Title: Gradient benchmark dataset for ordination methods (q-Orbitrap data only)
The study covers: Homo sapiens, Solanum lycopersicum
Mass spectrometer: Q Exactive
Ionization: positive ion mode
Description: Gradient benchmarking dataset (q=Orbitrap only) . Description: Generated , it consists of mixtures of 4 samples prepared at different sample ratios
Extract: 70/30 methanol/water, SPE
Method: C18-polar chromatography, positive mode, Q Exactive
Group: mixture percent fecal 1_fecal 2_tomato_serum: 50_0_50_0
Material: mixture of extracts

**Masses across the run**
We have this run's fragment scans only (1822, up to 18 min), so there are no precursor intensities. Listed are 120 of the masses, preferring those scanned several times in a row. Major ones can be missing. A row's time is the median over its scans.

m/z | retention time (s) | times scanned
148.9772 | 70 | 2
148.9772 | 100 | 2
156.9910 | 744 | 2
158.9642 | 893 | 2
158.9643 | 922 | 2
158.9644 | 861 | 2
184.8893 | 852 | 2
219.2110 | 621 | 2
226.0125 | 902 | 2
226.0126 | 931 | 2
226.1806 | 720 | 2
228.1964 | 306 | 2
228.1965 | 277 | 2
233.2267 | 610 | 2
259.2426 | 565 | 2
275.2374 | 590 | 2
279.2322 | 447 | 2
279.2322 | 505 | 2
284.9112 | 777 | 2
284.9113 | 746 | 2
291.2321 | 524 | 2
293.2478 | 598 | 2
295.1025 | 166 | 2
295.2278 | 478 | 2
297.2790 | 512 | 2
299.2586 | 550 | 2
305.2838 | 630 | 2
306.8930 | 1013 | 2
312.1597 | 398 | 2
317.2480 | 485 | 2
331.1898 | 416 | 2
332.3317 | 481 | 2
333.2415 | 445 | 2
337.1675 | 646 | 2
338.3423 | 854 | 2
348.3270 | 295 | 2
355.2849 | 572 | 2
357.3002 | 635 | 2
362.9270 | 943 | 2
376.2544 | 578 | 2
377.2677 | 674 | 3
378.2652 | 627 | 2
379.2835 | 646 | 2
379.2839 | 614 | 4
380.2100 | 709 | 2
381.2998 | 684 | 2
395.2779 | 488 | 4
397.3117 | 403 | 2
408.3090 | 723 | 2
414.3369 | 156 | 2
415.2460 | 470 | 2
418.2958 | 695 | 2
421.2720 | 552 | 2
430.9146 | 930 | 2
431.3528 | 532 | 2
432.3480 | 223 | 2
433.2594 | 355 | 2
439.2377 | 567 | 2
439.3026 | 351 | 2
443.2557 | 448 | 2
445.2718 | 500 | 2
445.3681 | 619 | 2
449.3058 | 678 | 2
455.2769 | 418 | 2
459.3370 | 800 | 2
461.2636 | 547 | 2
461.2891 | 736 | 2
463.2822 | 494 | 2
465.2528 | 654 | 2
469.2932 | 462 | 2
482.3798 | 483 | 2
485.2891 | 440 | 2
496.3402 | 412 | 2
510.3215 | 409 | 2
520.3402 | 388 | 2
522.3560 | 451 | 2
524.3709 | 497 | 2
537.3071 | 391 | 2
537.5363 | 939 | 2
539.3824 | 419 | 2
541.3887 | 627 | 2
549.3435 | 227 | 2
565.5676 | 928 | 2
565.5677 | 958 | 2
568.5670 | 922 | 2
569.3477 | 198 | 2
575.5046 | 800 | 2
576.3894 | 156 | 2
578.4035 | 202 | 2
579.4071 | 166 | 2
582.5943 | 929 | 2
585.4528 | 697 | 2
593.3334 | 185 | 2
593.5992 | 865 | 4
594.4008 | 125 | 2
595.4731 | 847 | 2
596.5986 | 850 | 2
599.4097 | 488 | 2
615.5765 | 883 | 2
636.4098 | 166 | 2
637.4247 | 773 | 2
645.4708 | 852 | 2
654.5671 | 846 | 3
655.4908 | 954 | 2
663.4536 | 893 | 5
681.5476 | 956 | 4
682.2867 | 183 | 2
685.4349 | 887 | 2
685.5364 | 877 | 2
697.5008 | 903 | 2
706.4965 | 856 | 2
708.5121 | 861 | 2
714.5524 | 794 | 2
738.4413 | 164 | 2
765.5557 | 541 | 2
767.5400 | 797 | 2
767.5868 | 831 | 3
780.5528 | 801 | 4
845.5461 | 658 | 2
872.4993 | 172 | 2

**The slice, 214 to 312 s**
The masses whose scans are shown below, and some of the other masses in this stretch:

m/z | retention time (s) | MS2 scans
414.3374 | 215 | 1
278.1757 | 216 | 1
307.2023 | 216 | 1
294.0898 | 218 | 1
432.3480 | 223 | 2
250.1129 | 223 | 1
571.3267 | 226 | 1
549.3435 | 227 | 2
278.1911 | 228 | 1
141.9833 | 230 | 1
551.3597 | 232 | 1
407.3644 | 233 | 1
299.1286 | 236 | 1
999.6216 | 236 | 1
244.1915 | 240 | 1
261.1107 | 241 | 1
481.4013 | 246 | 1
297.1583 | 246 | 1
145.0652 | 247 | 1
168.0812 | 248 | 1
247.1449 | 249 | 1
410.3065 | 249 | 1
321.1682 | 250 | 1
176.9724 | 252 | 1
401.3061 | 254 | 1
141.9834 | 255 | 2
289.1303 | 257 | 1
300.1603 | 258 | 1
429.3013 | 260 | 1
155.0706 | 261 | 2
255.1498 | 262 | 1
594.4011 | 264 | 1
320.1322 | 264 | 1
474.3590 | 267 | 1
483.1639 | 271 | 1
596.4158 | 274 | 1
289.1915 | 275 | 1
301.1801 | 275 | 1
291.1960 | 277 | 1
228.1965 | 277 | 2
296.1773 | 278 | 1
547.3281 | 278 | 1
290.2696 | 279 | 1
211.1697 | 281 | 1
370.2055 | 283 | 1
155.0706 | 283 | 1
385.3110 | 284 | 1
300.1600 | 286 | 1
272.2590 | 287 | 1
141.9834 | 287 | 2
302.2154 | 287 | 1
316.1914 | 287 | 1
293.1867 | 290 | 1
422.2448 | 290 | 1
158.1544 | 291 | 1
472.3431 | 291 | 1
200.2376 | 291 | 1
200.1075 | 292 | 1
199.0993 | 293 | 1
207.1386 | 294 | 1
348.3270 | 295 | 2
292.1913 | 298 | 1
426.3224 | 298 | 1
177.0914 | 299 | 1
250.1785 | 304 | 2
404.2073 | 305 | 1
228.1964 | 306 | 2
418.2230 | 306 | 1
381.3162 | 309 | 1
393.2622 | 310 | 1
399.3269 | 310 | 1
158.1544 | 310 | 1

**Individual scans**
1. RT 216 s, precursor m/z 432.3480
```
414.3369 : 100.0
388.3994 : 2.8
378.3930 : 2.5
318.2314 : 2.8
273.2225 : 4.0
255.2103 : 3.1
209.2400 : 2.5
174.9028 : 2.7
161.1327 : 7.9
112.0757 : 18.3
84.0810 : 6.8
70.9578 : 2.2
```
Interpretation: [M+H]+ of C27H45NO3; a weak lead is CC1CNC2C(C)C3C(CC4C5CCC6CC(O)CCC6(C)C5CCC43C)OC2(O)C1 or something close to it. Estimated probability 0.51. Class: Steroids and steroid derivatives.
Candidates for C27H45NO3 [M+H]+, with the chance of each:
- CC1CNC2C(C)C3C(CC4C5CCC6CC(O)CCC6(C)C5CCC43C)OC2(O)C1, p=18%
- CC1CNC2(CC1O)OC1CC3C4CCC5CC(O)CCC5(C)C4CCC3(C)C1C2C, p=6%
- Peimine, CC1CCC2N(C1)CC1C3CC4C(CC(O)C5CC(O)CCC54C)C3CCC1C2(C)O, p=3%
- something else, p=73%
Peaks:
- 84.0810 = C5H10N+
- 112.0757 = C6H10NO+
- 161.1327 = C12H17+
- 273.2225 = C19H29O+
- 414.3369 = C27H44NO2+ loss of H2O

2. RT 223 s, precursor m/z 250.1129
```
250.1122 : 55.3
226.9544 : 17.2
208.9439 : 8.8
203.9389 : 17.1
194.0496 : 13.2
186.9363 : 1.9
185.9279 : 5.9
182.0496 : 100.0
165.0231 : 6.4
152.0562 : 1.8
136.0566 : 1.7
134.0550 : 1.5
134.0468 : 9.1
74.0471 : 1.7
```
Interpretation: C11H16N5S+; most likely C11H15N5S as [M+H]+. No structure assigned. This scan alone may not settle the call. Estimated probability 0.88.
Candidates for C11H15N5S [M+H]+, with the chance of each:
- N-(3-methylbut-2-enyl)-2-methylsulfanyl-7H-purin-6-amine, CSc1nc(NCC=C(C)C)c2[nH]cnc2n1, p=28%
- something else, p=72%
Peaks:
- 134.0468 = C5H4N5+
- 165.0231 = C6H5N4S+ loss of C5H11N
- 182.0496 = C6H8N5S+ loss of C5H8
- 194.0496 = C7H8N5S+ loss of C4H8
- 250.1122 = C11H16N5S+ precursor

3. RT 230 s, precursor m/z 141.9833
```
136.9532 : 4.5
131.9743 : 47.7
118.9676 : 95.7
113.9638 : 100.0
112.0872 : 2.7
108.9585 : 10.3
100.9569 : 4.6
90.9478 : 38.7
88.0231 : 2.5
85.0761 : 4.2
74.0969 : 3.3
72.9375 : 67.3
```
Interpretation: Likely inorganic or metal-containing ion. Estimated probability 0.80.

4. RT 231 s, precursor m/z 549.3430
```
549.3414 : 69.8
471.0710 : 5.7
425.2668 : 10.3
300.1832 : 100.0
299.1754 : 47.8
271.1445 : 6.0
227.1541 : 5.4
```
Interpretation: Best ion formula, uncertain: C32H45N4O4+. This scan alone may not settle the call. Estimated probability 0.60.
Peaks:
- 227.1541 = C15H19N2+
- 271.1445 = C16H19N2O2+
- 299.1754 = C18H23N2O2+
- 300.1832 = C18H24N2O2+•
- 425.2668 = C25H35N3O3+•
- 549.3414 = C32H45N4O4+ precursor

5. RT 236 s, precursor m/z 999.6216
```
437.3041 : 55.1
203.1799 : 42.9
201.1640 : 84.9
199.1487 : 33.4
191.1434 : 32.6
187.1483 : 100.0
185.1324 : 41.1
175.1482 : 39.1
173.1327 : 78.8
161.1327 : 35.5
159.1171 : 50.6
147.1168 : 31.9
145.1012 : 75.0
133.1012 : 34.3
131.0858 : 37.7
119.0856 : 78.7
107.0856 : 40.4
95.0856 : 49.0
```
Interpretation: Fragments with one fitting formula: 173.1327 C13H17+, 161.1327 C12H17+, 159.1171 C12H15+, 147.1168 C11H15+, 145.1012 C11H13+, 133.1012 C10H13+, 131.0858 C10H11+, 119.0856 C9H11+, 107.0856 C8H11+, 95.0856 C7H11+.

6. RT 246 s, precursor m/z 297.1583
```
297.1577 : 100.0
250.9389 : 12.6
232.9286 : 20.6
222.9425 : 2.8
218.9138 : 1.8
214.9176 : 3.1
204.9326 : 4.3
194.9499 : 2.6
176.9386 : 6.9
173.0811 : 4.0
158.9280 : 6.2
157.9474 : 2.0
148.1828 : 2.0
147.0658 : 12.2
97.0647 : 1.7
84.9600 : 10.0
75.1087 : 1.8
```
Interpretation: Fragments with one fitting formula: 147.0658 C6H11O4+, 97.0647 C6H9O+.

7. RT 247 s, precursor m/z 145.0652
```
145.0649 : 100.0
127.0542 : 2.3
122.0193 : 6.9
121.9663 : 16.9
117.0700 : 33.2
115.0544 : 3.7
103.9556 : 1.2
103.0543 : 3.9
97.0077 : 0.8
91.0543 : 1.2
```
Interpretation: The ion is C10H9O+. Estimated probability 0.99.
Candidates, with the chance of each:
- 2-Naphthalenol, Oc1ccc2ccccc2c1 as [M+H]+, p=4%
- Methylcinnamate, COC(=O)C=Cc1ccccc1 as [M+H-H2O]+, p=4%
- 4-phenylbut-3-enoic acid, O=C(O)CC=Cc1ccccc1 as [M+H-H2O]+, p=3%
- something else, p=89%
Peaks:
- 103.0543 = C8H7+ loss of C2H2O
- 115.0544 = C9H7+ loss of CH2O
- 117.0700 = C9H9+ loss of CO
- 127.0542 = C10H7+ loss of H2O
- 145.0649 = C10H9O+ precursor

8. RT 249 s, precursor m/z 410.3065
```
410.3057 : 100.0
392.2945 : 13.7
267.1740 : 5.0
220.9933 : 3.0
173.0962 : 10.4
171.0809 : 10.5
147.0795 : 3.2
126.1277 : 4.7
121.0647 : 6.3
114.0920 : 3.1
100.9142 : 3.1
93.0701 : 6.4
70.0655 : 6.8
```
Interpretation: The ion is C27H40NO2+. Estimated probability 0.99.
Peaks:
- 70.0655 = C4H8N+
- 93.0701 = C7H9+
- 114.0920 = C6H12NO+
- 121.0647 = C8H9O+
- 126.1277 = C8H16N+
- 171.0809 = C12H11O+
- 173.0962 = C12H13O+
- 267.1740 = C19H23O+
- 392.2945 = C27H38NO+ loss of H2O
- 410.3057 = C27H40NO2+ precursor

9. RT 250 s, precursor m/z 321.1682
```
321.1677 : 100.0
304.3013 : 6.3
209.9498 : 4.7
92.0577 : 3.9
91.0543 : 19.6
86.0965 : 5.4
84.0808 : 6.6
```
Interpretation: Fragments with one fitting formula: 91.0543 C7H7+, 86.0965 C5H12N+, 84.0808 C5H10N+. Possible markers: 91.0543 (benzyl or tropylium), 86.0965 (leucine or isoleucine immonium), 84.0808 (lysine or pipecolate immonium).

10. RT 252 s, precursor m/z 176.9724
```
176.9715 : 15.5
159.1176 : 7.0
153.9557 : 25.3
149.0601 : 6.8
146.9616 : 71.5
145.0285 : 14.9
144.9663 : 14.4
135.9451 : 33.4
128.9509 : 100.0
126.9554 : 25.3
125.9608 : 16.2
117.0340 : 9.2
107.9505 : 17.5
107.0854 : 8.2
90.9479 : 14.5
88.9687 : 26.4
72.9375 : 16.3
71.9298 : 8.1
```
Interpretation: Likely inorganic or metal-containing ion. Estimated probability 0.80.

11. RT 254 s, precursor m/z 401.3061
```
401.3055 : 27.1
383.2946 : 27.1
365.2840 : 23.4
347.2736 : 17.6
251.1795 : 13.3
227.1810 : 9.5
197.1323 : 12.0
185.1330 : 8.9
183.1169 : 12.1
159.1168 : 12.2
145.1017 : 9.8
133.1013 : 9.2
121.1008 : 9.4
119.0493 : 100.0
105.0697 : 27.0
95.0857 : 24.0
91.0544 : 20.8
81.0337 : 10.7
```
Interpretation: The ion is C26H41O3+. Estimated probability 0.96.
Peaks:
- 81.0337 = C5H5O+
- 91.0544 = C7H7+
- 95.0857 = C7H11+
- 105.0697 = C8H9+
- 119.0493 = C8H7O+
- 133.1013 = C10H13+
- 145.1017 = C11H13+
- 159.1168 = C12H15+
- 183.1169 = C14H15+
- 185.1330 = C14H17+
- 197.1323 = C15H17+
- 347.2736 = C26H35+ loss of 3 H2O
- 365.2840 = C26H37O+ loss of 2 H2O
- 383.2946 = C26H39O2+ loss of H2O
- 401.3055 = C26H41O3+ precursor

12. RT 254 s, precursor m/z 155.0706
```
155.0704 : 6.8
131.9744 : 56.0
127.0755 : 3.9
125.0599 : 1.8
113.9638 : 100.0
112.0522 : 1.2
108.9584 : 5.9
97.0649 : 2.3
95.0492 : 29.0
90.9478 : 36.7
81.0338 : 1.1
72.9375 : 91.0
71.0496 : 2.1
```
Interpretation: The ion is C8H11O3+. Much of the strong signal is not assigned to this ion.

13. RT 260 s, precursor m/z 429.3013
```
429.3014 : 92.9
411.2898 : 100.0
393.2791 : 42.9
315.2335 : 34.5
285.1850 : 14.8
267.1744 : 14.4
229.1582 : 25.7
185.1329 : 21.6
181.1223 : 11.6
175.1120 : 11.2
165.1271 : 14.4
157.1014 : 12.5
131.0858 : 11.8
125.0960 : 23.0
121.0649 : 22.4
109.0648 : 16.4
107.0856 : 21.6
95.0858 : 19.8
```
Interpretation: Best ion formula, uncertain: C27H41O4+. Estimated probability 0.86.
Peaks:
- 95.0858 = C7H11+
- 107.0856 = C8H11+
- 109.0648 = C7H9O+
- 121.0649 = C8H9O+
- 125.0960 = C8H13O+
- 131.0858 = C10H11+
- 157.1014 = C12H13+
- 165.1271 = C11H17O+
- 175.1120 = C12H15O+
- 181.1223 = C11H17O2+
- 185.1329 = C14H17+
- 229.1582 = C16H21O+
- 267.1744 = C19H23O+
- 285.1850 = C19H25O2+
- 393.2791 = C27H37O2+ loss of 2 H2O
- 411.2898 = C27H39O3+ loss of H2O
- 429.3014 = C27H41O4+ precursor

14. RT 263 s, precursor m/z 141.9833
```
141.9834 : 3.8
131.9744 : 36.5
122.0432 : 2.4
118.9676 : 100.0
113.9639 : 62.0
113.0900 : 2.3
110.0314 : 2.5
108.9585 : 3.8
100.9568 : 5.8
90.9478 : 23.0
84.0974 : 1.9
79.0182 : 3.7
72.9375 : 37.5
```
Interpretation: Likely inorganic or metal-containing ion. Estimated probability 0.80.

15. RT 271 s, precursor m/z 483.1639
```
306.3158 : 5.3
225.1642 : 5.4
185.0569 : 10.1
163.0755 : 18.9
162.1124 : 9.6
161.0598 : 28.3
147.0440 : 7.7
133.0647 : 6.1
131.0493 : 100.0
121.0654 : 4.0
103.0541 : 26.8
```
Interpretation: [M+Na]+ of C24H28O9; a weak lead is COc1cc(C(O)C(COC(C)=O)Oc2ccc(C=CCOC(C)=O)cc2OC)ccc1O or something close to it. Estimated probability 0.52.
Candidates for C24H28O9 [M+Na]+, with the chance of each:
- COc1cc(C(O)C(COC(C)=O)Oc2ccc(C=CCOC(C)=O)cc2OC)ccc1O, p=31%
- COc1cc(C(O)C(COC(C)=O)Oc2ccc(C=CCOC(C)=O)cc2)cc(OC)c1O, p=4%
- something else, p=65%
Peaks:
- 103.0541 = C8H7+
- 121.0654 = C8H9O+
- 131.0493 = C9H7O+
- 133.0647 = C9H9O+
- 147.0440 = C9H7O2+
- 161.0598 = C10H9O2+
- 163.0755 = C10H11O2+
- 185.0569 = C10H10NaO2+
- 225.1642 = C17H21+

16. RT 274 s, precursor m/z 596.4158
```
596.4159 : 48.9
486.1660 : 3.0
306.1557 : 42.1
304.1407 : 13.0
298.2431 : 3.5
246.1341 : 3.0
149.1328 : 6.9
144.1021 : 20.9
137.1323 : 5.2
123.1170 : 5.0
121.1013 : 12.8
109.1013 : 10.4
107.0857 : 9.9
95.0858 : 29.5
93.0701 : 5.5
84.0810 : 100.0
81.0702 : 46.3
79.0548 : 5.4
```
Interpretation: Ranked ion formulas (unconfirmed): C33H58NO8+ 0.68. If C33H58NO8+: assigned ions: 306.1557 C13H24NO7+, 149.1328 C11H17+, 144.1021 C7H14NO2+, 137.1323 C10H17+, 123.1170 C9H15+, 109.1013 C8H13+, 107.0857 C8H11+, 95.0858 C7H11+, 93.0701 C7H9+, 84.0810 C5H10N+, 81.0702 C6H9+, 79.0548 C6H7+.

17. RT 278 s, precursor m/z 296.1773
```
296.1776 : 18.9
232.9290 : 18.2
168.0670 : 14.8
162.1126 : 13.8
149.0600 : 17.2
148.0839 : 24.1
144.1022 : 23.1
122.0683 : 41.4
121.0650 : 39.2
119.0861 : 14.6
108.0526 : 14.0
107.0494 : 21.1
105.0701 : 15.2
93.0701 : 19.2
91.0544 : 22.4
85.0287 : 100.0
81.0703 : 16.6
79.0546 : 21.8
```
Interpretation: Fragments with one fitting formula: 121.0650 C8H9O+, 119.0861 C9H11+, 107.0494 C7H7O+, 105.0701 C8H9+, 93.0701 C7H9+, 91.0544 C7H7+, 85.0287 C4H5O2+, 81.0703 C6H9+, 79.0546 C6H7+. Possible markers: 91.0544 (benzyl or tropylium).

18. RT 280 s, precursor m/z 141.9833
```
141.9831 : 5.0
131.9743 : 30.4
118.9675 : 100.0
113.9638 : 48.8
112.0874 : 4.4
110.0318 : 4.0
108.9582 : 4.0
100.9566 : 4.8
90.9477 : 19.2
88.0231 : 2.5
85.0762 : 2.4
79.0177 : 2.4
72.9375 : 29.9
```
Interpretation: Likely inorganic or metal-containing ion. Estimated probability 0.80.

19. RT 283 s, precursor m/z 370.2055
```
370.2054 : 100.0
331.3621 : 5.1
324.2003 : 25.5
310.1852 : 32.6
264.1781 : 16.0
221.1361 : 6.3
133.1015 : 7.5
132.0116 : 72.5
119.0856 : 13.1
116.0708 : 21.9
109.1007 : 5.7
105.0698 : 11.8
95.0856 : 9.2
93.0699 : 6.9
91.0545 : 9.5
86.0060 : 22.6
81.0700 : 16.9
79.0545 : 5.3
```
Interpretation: C19H32NO4S+; most likely C19H31NO4S as [M+H]+. No structure assigned. Estimated probability 0.85.
Peaks:
- 79.0545 = C6H7+
- 81.0700 = C6H9+
- 86.0060 = C3H4NS+
- 91.0545 = C7H7+
- 93.0699 = C7H9+
- 95.0856 = C7H11+
- 105.0698 = C8H9+
- 109.1007 = C8H13+
- 116.0708 = C5H10NO2+
- 119.0856 = C9H11+
- 132.0116 = C4H6NO2S+
- 133.1015 = C10H13+
- 264.1781 = C16H26NS+
- 324.2003 = C18H30NO2S+ loss of CH2O2
- 370.2054 = C19H32NO4S+ precursor

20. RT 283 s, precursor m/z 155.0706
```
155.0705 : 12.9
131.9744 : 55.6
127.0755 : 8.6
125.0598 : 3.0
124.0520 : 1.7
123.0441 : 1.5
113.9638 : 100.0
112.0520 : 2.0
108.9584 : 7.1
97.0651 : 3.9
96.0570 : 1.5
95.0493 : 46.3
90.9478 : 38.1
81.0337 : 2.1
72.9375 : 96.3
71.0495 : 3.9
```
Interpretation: The ion is C8H11O3+. Much of the strong signal is not assigned to this ion.

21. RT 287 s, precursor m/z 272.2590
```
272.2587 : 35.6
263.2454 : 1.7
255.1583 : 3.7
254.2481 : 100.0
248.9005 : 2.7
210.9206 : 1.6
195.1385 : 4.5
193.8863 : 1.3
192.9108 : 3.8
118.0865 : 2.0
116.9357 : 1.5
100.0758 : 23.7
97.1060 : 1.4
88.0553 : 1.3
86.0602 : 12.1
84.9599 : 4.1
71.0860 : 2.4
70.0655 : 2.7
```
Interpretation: C16H34NO2+; most likely C16H33NO2 as [M+H]+. No structure assigned. Estimated probability 0.79.
Candidates for C16H33NO2 [M+H]+, with the chance of each:
- CCCCCCCCCCCCN1CCOC(O)C1 (in silico), p=11%
- something else, p=89%
Peaks:
- 86.0602 = C4H8NO+
- 100.0758 = C5H10NO+
- 254.2481 = C16H32NO+ loss of H2O
- 272.2587 = C16H34NO2+ precursor

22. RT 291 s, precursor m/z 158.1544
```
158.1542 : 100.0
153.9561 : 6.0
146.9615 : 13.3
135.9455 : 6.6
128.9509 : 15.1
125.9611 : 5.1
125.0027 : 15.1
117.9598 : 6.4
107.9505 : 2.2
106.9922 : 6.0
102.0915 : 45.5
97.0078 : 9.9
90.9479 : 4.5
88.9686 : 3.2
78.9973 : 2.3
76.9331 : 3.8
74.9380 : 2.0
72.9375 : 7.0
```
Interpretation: Best ion formula, uncertain: C9H20NO+.

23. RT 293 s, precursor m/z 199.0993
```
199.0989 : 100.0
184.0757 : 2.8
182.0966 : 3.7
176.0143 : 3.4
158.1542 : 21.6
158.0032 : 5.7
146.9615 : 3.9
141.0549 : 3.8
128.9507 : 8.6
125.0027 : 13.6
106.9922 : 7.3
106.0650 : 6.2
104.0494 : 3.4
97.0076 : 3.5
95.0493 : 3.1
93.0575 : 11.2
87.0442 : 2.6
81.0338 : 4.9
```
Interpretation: Fragments with one fitting formula: 106.0650 C7H8N+, 104.0494 C7H6N+.

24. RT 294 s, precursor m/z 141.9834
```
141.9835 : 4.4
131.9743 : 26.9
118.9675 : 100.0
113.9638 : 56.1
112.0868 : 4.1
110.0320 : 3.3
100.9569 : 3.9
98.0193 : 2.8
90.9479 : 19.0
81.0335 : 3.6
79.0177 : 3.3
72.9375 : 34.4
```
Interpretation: Likely inorganic or metal-containing ion. Estimated probability 0.80.

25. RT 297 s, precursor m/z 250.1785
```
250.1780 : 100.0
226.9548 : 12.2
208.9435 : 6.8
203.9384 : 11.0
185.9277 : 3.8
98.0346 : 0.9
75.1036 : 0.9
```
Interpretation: The ion is C13H25NNaO2+. This ion alone may not settle the call.

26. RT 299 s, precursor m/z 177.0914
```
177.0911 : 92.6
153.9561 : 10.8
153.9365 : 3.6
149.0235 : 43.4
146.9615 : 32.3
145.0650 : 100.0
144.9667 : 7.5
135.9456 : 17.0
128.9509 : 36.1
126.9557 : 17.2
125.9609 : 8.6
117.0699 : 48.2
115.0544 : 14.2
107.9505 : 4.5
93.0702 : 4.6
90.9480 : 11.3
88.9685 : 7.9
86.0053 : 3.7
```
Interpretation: Best ion formula, uncertain: C11H13O2+. The call may need more than this one scan.

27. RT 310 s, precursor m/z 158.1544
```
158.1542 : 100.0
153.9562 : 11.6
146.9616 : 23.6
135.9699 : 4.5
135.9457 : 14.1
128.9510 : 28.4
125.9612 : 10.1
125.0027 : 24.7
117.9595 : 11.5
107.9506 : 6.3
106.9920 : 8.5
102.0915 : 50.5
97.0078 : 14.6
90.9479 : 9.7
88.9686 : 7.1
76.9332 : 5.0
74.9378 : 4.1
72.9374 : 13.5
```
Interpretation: Best ion formula, uncertain: C9H20NO+. Much of the strong signal is not assigned to this ion.

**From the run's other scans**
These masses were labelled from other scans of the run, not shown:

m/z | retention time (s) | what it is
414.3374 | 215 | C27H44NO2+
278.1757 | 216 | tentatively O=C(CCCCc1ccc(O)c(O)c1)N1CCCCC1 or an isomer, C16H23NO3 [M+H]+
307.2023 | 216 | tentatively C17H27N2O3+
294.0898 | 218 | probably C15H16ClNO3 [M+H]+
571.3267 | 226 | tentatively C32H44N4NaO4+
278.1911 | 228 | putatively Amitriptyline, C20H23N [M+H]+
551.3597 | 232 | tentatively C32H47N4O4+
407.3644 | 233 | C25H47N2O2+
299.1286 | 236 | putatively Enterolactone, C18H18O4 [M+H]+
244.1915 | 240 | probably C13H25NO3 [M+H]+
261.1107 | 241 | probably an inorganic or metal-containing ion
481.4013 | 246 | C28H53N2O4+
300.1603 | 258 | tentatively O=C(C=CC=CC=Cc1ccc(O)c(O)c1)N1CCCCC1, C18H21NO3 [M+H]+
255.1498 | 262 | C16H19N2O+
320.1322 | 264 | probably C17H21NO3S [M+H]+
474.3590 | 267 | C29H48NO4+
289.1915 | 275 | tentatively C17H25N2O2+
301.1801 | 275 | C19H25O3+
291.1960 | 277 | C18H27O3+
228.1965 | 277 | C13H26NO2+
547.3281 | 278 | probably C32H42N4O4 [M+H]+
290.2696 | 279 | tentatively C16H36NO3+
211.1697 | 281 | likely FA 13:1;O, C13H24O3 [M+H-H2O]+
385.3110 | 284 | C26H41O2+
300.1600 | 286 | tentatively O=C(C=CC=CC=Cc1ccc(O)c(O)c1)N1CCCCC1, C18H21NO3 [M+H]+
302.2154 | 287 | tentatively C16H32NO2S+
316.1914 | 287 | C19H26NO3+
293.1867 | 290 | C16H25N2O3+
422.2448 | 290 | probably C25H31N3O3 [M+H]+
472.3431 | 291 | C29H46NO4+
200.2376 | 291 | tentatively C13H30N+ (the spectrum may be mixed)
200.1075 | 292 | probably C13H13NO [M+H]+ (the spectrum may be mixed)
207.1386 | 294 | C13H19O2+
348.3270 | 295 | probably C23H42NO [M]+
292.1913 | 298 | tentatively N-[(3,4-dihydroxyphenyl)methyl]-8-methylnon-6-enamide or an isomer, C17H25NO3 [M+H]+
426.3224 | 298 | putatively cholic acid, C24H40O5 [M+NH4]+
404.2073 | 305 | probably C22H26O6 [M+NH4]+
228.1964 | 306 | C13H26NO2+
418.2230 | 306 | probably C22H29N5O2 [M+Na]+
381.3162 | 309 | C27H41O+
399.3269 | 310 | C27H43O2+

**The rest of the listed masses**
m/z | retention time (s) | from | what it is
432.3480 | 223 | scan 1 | tentatively CC1CNC2C(C)C3C(CC4C5CCC6CC(O)CCC6(C)C5CCC43C)OC2(O)C1 or an isomer, C27H45NO3 [M+H]+
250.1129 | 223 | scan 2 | probably C11H15N5S [M+H]+
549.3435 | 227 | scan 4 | tentatively C32H45N4O4+
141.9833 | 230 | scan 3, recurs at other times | probably an inorganic or metal-containing ion (perhaps background, or a peak's tail)
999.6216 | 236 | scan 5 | not assigned
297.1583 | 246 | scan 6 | not assigned
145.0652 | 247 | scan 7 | C10H9O+
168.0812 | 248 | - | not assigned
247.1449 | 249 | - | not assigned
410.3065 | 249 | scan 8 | C27H40NO2+
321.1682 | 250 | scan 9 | not assigned
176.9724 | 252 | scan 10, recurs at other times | probably an inorganic or metal-containing ion (perhaps background, or a peak's tail)
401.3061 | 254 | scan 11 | C26H41O3+
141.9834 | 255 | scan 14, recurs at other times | probably an inorganic or metal-containing ion (perhaps background, or a peak's tail)
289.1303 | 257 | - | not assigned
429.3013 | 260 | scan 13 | tentatively C27H41O4+
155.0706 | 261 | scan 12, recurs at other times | probably C8H11O3+ (the spectrum may be mixed) (perhaps background, or a peak's tail)
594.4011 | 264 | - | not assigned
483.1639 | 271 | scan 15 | tentatively COc1cc(C(O)C(COC(C)=O)Oc2ccc(C=CCOC(C)=O)cc2OC)ccc1O or an isomer, C24H28O9 [M+Na]+
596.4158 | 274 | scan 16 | not assigned
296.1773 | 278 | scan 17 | not assigned
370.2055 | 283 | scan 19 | probably C19H31NO4S [M+H]+
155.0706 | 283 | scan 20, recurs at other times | probably C8H11O3+ (the spectrum may be mixed) (perhaps background, or a peak's tail)
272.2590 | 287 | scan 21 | probably C16H33NO2 [M+H]+
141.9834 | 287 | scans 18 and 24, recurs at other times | probably an inorganic or metal-containing ion (perhaps background, or a peak's tail)
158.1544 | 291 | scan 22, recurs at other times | tentatively C9H20NO+ (perhaps background, or a peak's tail)
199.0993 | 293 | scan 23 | not assigned
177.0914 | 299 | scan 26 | tentatively C11H13O2+
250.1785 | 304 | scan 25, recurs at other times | probably C13H25NNaO2+ (perhaps background, or a peak's tail)
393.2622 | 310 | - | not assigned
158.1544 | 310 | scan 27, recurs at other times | tentatively C9H20NO+ (the spectrum may be mixed) (perhaps background, or a peak's tail)